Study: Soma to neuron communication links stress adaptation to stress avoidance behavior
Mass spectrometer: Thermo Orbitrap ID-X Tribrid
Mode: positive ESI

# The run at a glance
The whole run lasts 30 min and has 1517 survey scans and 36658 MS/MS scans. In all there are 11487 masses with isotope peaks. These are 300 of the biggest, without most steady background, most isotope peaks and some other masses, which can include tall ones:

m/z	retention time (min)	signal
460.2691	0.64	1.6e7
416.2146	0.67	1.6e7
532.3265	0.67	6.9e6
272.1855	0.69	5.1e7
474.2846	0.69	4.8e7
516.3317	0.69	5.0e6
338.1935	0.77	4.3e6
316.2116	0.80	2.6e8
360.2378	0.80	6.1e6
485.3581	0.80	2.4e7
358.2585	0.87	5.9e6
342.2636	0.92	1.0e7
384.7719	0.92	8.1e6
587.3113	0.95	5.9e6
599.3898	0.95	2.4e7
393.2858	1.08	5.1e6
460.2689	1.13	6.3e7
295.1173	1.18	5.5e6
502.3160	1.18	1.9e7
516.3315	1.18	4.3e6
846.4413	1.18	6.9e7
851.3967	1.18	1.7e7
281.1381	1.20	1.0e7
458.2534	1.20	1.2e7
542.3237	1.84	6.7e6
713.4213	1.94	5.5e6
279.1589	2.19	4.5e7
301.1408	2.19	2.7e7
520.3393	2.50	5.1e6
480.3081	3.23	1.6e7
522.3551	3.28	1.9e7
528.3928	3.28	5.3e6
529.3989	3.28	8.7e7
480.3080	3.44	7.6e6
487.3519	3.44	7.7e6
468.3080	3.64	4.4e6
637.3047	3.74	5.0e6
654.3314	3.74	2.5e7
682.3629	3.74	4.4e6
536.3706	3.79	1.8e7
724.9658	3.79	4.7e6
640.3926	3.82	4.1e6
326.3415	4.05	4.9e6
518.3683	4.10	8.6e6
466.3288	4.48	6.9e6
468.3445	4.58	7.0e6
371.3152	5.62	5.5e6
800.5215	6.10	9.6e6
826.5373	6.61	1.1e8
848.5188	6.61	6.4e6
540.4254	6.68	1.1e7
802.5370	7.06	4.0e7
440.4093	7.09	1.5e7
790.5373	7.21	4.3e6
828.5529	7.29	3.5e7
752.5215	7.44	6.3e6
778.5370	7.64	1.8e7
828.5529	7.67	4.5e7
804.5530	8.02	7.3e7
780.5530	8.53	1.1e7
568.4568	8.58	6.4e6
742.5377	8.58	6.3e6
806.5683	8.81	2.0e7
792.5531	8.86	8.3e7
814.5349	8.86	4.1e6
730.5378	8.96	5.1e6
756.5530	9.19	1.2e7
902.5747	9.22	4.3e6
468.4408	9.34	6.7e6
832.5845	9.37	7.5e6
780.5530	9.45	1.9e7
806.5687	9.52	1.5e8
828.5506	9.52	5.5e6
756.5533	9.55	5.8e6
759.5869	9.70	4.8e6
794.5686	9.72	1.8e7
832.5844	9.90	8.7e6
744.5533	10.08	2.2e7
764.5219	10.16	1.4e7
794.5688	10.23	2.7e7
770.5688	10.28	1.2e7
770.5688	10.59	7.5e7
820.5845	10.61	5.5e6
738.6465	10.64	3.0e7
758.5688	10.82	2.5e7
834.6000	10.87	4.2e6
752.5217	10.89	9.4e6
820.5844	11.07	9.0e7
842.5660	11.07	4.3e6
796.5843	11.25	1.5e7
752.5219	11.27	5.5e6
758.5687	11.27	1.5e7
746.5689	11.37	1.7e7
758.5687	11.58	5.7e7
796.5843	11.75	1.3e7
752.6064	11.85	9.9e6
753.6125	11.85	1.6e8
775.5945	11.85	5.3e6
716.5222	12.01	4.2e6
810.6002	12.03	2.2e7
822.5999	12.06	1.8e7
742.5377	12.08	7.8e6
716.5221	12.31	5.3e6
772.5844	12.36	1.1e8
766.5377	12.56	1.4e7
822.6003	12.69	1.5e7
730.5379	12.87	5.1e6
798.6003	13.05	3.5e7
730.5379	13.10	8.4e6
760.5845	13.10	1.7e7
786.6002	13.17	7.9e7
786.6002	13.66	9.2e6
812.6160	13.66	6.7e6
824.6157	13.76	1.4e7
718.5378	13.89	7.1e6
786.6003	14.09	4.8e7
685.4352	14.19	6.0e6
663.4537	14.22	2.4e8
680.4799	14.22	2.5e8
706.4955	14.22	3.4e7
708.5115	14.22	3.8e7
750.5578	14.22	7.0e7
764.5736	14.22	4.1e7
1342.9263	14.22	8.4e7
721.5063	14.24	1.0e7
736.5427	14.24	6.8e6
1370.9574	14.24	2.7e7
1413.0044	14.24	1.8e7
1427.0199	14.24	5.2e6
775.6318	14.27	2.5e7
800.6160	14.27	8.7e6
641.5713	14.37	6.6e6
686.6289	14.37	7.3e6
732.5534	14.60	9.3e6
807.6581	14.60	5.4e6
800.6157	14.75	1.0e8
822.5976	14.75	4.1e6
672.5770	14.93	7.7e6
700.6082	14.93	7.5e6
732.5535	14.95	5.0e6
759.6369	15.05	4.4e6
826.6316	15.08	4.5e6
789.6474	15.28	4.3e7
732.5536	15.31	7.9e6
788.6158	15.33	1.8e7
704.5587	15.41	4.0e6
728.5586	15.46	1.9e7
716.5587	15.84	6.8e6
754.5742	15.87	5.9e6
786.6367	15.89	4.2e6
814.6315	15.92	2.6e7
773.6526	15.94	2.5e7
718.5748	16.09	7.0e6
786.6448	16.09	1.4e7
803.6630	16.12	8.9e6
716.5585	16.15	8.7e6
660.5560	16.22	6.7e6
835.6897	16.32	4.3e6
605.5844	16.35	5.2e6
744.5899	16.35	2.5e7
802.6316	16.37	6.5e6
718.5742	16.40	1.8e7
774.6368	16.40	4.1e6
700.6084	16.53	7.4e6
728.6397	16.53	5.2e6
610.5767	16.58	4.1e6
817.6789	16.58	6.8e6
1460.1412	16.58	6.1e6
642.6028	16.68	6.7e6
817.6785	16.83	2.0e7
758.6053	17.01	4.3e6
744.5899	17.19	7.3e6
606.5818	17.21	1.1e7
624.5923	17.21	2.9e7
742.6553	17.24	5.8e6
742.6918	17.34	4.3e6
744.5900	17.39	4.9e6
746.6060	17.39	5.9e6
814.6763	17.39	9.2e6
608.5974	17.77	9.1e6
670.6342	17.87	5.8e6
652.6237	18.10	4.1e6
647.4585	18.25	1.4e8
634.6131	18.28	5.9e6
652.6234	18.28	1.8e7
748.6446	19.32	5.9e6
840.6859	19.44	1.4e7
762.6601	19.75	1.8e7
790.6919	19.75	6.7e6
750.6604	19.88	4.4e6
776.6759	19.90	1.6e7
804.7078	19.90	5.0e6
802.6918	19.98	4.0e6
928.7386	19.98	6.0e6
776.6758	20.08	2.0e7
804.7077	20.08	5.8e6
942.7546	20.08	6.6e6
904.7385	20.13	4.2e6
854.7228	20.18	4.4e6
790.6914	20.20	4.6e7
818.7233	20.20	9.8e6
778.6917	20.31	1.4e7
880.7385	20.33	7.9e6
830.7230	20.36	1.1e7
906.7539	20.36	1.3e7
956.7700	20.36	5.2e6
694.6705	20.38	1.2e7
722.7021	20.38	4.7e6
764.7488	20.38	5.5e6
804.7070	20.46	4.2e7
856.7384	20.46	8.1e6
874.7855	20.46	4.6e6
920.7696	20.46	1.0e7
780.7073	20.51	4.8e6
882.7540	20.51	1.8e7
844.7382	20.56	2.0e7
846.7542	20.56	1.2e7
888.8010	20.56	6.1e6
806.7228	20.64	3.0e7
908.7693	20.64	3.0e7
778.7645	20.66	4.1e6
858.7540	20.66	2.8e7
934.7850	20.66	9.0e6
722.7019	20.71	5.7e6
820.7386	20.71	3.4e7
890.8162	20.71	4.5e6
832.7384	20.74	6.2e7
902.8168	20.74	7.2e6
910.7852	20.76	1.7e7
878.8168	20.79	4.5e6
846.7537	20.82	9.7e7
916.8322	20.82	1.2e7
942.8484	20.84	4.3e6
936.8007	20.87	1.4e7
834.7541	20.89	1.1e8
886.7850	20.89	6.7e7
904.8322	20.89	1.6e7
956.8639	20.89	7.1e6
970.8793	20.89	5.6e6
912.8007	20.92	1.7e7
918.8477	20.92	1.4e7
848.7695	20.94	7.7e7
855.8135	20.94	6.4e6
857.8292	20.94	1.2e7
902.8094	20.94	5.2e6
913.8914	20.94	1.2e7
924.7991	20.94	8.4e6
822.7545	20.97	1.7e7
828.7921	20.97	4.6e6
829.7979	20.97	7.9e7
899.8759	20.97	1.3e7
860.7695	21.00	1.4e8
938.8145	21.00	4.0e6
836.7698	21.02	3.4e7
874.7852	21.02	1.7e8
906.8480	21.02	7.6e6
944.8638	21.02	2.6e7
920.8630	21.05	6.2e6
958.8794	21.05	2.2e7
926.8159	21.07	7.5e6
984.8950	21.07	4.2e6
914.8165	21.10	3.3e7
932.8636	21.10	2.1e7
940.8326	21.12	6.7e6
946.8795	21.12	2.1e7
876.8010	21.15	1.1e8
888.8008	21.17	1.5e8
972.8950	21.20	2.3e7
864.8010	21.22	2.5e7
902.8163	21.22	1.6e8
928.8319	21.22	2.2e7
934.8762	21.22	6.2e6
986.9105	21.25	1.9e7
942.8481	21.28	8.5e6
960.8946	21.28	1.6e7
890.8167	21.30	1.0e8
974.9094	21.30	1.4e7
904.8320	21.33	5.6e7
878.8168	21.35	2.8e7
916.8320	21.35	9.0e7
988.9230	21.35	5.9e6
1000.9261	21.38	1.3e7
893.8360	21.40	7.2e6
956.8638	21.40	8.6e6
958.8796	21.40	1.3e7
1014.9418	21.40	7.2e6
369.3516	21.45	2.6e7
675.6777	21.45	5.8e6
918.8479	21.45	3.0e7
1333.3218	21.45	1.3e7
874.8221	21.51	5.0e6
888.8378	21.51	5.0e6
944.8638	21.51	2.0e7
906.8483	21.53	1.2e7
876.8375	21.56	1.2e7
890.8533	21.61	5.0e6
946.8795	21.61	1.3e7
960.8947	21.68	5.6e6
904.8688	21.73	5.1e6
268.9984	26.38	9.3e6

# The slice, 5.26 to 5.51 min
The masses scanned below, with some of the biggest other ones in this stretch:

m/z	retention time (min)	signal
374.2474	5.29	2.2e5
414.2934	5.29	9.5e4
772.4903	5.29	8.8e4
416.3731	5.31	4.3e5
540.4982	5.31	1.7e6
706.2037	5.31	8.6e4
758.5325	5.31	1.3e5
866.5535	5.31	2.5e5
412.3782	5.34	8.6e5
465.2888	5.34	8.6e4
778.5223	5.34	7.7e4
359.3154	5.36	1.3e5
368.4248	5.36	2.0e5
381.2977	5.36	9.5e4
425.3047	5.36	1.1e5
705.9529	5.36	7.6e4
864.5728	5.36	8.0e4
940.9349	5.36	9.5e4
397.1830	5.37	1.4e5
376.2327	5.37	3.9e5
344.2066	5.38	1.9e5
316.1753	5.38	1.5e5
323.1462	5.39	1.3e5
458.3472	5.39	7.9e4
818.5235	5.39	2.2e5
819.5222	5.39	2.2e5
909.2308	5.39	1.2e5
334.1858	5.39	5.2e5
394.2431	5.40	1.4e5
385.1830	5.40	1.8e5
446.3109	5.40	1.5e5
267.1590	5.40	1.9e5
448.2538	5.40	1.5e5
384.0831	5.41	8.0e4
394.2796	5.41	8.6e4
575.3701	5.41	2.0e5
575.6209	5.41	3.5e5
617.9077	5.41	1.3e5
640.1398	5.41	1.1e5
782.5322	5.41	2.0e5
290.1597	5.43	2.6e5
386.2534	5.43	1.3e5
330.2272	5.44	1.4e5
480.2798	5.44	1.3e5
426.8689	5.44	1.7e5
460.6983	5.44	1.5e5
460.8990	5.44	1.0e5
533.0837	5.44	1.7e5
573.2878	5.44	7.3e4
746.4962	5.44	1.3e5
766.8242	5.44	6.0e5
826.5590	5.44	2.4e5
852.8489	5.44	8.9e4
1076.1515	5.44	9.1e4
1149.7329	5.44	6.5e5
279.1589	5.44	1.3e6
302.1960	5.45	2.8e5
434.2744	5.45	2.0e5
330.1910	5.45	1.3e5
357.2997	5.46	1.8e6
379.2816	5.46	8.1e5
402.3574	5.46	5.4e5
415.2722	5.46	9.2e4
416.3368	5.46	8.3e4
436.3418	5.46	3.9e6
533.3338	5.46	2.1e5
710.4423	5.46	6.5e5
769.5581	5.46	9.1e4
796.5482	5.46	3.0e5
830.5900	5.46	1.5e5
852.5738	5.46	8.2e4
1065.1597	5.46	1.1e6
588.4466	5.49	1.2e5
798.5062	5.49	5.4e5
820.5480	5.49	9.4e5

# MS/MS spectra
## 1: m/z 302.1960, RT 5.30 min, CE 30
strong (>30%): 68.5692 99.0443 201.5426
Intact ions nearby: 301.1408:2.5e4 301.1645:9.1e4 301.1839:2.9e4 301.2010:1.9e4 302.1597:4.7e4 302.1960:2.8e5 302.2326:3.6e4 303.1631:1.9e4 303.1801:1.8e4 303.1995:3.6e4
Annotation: Ion formula C15H28NO5+; adduct and structure open. A better scan would help confirm this.

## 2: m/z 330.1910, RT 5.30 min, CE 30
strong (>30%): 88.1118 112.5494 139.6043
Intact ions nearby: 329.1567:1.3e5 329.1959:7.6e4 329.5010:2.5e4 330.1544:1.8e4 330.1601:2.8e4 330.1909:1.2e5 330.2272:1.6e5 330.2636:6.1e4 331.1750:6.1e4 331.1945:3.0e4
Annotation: Tentative composition C16H28NO6+. A better scan would help confirm this. The spectrum may be mixed.

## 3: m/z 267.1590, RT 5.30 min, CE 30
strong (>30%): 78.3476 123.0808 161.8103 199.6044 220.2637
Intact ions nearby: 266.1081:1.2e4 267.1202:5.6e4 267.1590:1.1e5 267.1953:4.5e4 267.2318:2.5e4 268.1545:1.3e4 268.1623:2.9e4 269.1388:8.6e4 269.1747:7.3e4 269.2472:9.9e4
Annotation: Tentative composition C15H23O4+. Some main peaks are unassigned, so the spectrum may be mixed. The spectrum may be mixed.

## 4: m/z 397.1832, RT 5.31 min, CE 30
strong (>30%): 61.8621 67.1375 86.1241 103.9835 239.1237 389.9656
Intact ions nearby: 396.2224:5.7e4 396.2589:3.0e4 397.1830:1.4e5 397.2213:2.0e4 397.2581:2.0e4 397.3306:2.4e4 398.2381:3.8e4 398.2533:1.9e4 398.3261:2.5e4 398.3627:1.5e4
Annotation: Ion formula C18H30NaO8+; adduct and structure open. A better scan would help confirm this. Some main peaks are unassigned, so the spectrum may be mixed.

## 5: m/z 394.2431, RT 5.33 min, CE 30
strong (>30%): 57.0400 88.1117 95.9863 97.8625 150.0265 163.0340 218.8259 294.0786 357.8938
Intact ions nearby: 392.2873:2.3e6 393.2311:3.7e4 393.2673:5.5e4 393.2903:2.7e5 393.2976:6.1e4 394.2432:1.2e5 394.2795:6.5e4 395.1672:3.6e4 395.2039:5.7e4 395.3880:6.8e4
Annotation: Tentative composition C18H36NO8+. This ion alone may not settle the call. Some main peaks are unassigned, so the spectrum may be mixed. The spectrum may be mixed.

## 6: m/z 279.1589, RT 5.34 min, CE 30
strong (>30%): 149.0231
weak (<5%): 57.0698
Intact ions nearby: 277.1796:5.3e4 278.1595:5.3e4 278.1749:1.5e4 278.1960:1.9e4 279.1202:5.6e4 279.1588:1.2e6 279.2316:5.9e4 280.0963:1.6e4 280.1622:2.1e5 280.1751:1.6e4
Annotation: Tentatively MEHP, CCCCC(CC)COC(=O)c1ccccc1C(=O)O (C16H22O4, [M+H]+). Class: Benzene and substituted derivatives.
Structure candidates for C16H22O4 [M+H]+, most likely first: MEHP, CCCCC(CC)COC(=O)c1ccccc1C(=O)O (0.66); Octyl hydrogen phthalate, CCCCCCCCOC(=O)c1ccccc1C(=O)O (0.04); none of these (0.30)
Assigned peaks: 149.0231: C8H5O3+

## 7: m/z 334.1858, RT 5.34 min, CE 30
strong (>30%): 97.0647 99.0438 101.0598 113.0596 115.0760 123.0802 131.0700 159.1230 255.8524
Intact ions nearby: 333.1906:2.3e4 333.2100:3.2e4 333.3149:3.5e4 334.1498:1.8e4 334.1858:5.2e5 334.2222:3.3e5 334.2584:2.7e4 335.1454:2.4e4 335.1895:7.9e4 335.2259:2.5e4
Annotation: C15H28NO7+; most likely C15H24O7 as [M+NH4]+. No structure assigned.
Assigned peaks: 131.0700: C6H11O3+; 123.0802: C8H11O+; 115.0760: C6H11O2+; 113.0596: C6H9O2+; 101.0598: C5H9O2+; 99.0438: C5H7O2+; 97.0647: C6H9O+

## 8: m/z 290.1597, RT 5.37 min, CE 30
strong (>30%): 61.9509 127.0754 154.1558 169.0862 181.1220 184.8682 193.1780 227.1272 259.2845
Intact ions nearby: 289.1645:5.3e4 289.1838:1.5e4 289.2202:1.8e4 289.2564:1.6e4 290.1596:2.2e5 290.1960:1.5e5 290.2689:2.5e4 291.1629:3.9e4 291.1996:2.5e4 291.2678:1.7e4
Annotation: Tentative composition C13H24NO6+.
Structure candidates for C13H23NO6 [M+H]+, most likely first: diethyl 2-[(2S)-4-methyl-1-nitropentan-2-yl]propanedioate, CCOC(=O)C(C(=O)OCC)C(CC(C)C)C[N+](=O)[O-] (0.16); none of these (0.84)
Assigned peaks: 227.1272: C12H19O4+; 181.1220: C11H17O2+; 169.0862: C9H13O3+; 127.0754: C7H11O2+

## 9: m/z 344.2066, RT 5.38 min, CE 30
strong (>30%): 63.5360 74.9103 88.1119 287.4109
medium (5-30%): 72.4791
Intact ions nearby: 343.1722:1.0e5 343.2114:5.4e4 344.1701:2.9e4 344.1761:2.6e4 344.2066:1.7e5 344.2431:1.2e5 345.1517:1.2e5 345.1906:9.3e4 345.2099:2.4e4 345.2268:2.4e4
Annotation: Tentative composition C17H30NO6+. This ion alone may not settle the call. Some main peaks are unassigned, so the spectrum may be mixed. The spectrum may be mixed.

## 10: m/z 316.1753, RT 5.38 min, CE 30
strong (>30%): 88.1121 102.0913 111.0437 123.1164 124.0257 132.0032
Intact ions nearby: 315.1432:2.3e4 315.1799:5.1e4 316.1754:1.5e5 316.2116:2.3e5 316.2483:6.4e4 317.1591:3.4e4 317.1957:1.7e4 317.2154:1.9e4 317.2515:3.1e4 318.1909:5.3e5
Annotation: Tentative composition C15H26NO6+. A better scan would help confirm this. The spectrum may be mixed.
Assigned peaks: 123.1164: C9H15+; 111.0437: C6H7O2+; 102.0913: C5H12NO+; 88.1121: C5H14N+

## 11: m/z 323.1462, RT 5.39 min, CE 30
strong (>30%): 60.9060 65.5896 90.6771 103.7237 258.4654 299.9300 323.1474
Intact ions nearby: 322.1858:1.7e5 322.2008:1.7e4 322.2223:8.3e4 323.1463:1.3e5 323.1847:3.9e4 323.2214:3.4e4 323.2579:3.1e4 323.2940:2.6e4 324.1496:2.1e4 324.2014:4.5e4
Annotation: Ion formula C15H24NaO6+; adduct and structure open. This ion alone may not settle the call. Some main peaks are unassigned, so the spectrum may be mixed.

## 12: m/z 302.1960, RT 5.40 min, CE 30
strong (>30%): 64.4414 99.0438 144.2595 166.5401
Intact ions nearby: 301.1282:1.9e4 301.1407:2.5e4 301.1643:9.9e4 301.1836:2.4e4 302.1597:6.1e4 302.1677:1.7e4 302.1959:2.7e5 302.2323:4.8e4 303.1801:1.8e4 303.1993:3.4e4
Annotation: Ion formula C15H28NO5+; adduct and structure open. A better scan would help confirm this. Some main peaks are unassigned, so the spectrum may be mixed.

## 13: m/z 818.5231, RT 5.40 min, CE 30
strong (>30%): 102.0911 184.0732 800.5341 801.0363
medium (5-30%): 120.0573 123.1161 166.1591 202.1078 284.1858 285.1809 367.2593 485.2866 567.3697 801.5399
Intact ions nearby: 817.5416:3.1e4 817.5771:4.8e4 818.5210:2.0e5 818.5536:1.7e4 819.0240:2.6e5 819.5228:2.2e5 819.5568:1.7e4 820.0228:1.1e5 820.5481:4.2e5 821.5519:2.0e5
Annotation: Low-mass fragments fit 166.1591 C11H20N+, 102.0911 C5H12NO+. The spectrum may be mixed.

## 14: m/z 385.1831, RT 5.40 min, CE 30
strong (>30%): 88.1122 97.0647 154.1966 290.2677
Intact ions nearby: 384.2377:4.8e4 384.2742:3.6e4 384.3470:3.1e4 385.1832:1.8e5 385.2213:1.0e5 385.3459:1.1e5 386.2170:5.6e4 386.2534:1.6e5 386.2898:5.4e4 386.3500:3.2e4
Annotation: Tentative composition C17H30NaO8+. This ion alone may not settle the call. Some main peaks are unassigned, so the spectrum may be mixed. The spectrum may be mixed.

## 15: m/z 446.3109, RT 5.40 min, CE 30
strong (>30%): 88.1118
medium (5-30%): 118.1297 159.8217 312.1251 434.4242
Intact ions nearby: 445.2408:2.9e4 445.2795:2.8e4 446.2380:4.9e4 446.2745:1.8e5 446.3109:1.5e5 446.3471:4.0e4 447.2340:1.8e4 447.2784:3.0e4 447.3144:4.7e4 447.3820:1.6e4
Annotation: Tentative formulas, best first: C23H44NO7+, score 0.16. Low-mass fragments fit 88.1118 C5H14N+. The spectrum may be mixed.

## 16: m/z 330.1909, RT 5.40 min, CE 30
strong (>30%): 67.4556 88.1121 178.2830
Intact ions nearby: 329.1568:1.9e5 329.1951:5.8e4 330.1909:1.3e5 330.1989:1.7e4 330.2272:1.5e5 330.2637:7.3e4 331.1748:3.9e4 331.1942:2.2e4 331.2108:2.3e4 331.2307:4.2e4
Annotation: Tentative composition C16H28NO6+. A better scan would help confirm this. Some main peaks are unassigned, so the spectrum may be mixed. The spectrum may be mixed.

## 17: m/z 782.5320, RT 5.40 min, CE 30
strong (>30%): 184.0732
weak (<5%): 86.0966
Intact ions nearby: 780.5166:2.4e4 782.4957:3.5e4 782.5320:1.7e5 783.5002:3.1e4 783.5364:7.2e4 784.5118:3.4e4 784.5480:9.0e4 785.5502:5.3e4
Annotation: Tentative composition C43H77NO9P+.
Assigned peaks: 184.0732: C5H15NO4P+

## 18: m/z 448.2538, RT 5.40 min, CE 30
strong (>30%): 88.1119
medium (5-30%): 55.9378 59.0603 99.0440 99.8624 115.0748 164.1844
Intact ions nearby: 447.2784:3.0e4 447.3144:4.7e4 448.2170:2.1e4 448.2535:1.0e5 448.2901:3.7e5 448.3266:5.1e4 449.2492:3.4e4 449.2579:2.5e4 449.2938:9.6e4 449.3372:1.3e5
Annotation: Low-mass fragments fit 115.0748 C6H11O2+, 99.0440 C5H7O2+, 88.1119 C5H14N+, 59.0603 C2H7N2+. The spectrum may be mixed.

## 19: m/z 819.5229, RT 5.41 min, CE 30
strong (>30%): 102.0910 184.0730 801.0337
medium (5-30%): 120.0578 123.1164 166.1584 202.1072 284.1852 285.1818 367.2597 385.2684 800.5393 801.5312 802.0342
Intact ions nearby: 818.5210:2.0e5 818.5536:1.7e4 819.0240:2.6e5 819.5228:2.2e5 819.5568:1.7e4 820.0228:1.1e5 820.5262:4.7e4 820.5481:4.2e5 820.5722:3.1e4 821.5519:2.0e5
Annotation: Low-mass fragments fit 166.1584 C11H20N+, 123.1164 C9H15+, 102.0910 C5H12NO+. The spectrum may be mixed.

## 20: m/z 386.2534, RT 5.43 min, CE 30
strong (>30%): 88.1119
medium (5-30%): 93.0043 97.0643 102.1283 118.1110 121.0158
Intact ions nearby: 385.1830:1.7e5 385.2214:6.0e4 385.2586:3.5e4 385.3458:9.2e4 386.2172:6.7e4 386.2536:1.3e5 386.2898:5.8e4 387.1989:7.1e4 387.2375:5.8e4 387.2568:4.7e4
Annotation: Tentative composition C20H36NO6+. A better scan would help confirm this. The spectrum may be mixed.
Assigned peaks: 102.1283: C6H16N+; 97.0643: C6H9O+; 88.1119: C5H14N+

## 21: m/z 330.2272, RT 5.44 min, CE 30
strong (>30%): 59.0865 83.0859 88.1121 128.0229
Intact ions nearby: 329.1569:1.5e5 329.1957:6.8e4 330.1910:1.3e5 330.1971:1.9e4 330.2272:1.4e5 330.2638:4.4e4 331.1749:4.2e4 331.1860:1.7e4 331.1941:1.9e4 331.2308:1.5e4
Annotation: Tentative composition C17H32NO5+. The spectrum may be mixed.
Assigned peaks: 88.1121: C5H14N+; 83.0859: C6H11+

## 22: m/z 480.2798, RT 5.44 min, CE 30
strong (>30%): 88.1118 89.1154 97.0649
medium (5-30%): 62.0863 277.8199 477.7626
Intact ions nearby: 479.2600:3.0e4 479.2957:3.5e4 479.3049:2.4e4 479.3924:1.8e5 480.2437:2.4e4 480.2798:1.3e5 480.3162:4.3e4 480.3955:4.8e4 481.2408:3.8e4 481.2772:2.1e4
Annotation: Low-mass fragments fit 97.0649 C6H9O+, 88.1118 C5H14N+. The spectrum may be mixed.

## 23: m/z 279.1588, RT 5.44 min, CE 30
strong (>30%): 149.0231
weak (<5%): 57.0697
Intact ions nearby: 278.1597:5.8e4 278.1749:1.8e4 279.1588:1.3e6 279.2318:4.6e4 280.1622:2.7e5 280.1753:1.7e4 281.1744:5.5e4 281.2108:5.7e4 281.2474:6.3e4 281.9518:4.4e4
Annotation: Tentatively MEHP, CCCCC(CC)COC(=O)c1ccccc1C(=O)O (C16H22O4, [M+H]+). Class: Benzene and substituted derivatives.
Structure candidates for C16H22O4 [M+H]+, most likely first: MEHP, CCCCC(CC)COC(=O)c1ccccc1C(=O)O (0.66); Octyl hydrogen phthalate, CCCCCCCCOC(=O)c1ccccc1C(=O)O (0.04); none of these (0.30)
Assigned peaks: 149.0231: C8H5O3+

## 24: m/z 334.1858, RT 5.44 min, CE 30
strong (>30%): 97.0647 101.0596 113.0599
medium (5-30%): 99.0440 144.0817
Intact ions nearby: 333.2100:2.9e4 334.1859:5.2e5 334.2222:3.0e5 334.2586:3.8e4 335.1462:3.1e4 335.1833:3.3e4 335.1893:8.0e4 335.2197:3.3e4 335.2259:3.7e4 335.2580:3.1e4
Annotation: Ion formula C15H28NO7+; adduct and structure open.
Assigned peaks: 113.0599: C6H9O2+; 101.0596: C5H9O2+; 99.0440: C5H7O2+; 97.0647: C6H9O+

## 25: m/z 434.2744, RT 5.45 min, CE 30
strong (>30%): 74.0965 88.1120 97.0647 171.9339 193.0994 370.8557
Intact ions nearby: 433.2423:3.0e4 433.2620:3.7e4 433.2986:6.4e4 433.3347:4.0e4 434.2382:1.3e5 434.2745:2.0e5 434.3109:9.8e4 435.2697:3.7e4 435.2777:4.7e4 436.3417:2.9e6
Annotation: Tentative composition C21H40NO8+. A better scan would help confirm this. The spectrum may be mixed.
Assigned peaks: 97.0647: C6H9O+; 88.1120: C5H14N+; 74.0965: C4H12N+

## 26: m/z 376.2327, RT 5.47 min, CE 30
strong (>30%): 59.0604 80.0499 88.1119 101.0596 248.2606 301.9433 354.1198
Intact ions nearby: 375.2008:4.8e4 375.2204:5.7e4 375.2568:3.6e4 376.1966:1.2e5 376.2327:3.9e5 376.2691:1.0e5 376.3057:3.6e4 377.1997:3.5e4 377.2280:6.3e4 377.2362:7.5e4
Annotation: Tentative composition C18H34NO7+. A better scan would help confirm this.

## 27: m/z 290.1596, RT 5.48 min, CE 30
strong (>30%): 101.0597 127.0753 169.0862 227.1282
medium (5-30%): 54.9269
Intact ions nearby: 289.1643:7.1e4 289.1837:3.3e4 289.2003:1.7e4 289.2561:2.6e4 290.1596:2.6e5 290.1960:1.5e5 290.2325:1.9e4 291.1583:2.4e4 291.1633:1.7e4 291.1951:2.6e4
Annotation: Ion formula C13H24NO6+; adduct and structure open.
Assigned peaks: 227.1282: C12H19O4+; 169.0862: C9H13O3+; 127.0753: C7H11O2+; 101.0597: C5H9O2+

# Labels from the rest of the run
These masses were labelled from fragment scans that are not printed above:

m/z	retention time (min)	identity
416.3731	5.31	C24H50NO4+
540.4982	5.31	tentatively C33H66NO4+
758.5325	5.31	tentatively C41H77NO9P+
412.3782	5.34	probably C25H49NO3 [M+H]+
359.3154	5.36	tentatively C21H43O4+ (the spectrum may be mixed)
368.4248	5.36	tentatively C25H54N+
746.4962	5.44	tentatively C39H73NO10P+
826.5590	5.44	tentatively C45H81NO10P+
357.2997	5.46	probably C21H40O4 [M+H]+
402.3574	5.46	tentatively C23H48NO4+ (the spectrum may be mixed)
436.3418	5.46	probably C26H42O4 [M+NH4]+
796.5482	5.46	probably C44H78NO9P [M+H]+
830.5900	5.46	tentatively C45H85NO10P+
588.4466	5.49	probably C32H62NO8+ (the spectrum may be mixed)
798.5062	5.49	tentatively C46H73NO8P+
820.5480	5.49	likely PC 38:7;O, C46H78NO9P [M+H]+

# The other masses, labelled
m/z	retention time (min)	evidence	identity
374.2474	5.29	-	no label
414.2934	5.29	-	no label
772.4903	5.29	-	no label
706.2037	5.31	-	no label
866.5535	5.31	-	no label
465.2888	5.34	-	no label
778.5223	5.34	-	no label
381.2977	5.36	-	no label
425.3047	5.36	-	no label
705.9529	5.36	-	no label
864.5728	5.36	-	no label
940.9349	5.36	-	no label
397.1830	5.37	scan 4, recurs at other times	probably C18H30NaO8+ (the spectrum may be mixed) (perhaps background, or a peak's tail)
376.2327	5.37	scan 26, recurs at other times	tentatively C18H34NO7+ (perhaps background, or a peak's tail)
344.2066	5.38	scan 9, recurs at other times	tentatively C17H30NO6+ (the spectrum may be mixed) (perhaps background, or a peak's tail)
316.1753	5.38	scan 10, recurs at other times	tentatively C15H26NO6+ (the spectrum may be mixed) (perhaps background, or a peak's tail)
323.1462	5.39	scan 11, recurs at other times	probably C15H24NaO6+ (the spectrum may be mixed) (perhaps background, or a peak's tail)
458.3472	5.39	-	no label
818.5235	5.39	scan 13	no label
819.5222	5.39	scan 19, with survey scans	probably an isotope peak of 818.5235
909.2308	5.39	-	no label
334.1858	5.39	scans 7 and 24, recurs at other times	probably C15H24O7 [M+NH4]+ (perhaps background, or a peak's tail)
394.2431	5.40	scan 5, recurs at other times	tentatively C18H36NO8+ (the spectrum may be mixed) (perhaps background, or a peak's tail)
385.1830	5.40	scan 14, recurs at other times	tentatively C17H30NaO8+ (the spectrum may be mixed) (perhaps background, or a peak's tail)
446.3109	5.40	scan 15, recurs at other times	no label (perhaps background, or a peak's tail)
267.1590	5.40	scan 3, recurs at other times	tentatively C15H23O4+ (the spectrum may be mixed) (perhaps background, or a peak's tail)
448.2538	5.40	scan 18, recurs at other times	no label (perhaps background, or a peak's tail)
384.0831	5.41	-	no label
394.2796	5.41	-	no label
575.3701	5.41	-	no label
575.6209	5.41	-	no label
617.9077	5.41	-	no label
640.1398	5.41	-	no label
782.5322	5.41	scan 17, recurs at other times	tentatively C43H77NO9P+ (perhaps background, or a peak's tail)
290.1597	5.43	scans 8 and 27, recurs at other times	tentatively C13H24NO6+ (perhaps background, or a peak's tail)
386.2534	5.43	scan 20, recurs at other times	tentatively C20H36NO6+ (the spectrum may be mixed) (perhaps background, or a peak's tail)
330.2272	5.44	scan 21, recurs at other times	tentatively C17H32NO5+ (the spectrum may be mixed) (perhaps background, or a peak's tail)
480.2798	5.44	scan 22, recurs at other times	no label (perhaps background, or a peak's tail)
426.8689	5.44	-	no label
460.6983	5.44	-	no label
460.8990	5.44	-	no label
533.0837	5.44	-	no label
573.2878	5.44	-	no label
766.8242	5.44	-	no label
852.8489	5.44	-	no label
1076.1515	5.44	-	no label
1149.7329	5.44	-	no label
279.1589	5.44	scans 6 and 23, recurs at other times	tentatively MEHP, C16H22O4 [M+H]+, usually a lab contaminant (perhaps background, or a peak's tail)
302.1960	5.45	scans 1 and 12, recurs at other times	probably C15H28NO5+ (perhaps background, or a peak's tail)
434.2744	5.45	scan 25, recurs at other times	tentatively C21H40NO8+ (the spectrum may be mixed) (perhaps background, or a peak's tail)
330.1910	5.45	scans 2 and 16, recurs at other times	tentatively C16H28NO6+ (the spectrum may be mixed) (perhaps background, or a peak's tail)
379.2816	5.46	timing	probably [M+Na]+ of the molecule that gives 357.2997 (C21H40O4)
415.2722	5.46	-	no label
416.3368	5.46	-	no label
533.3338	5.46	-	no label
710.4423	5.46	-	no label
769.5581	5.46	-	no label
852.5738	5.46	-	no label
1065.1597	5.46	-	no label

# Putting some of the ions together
- At 5.46 min, 2 masses probably come from one molecule, C21H40O4: 357.2997 [M+H]+ and 379.2816 [M+Na]+.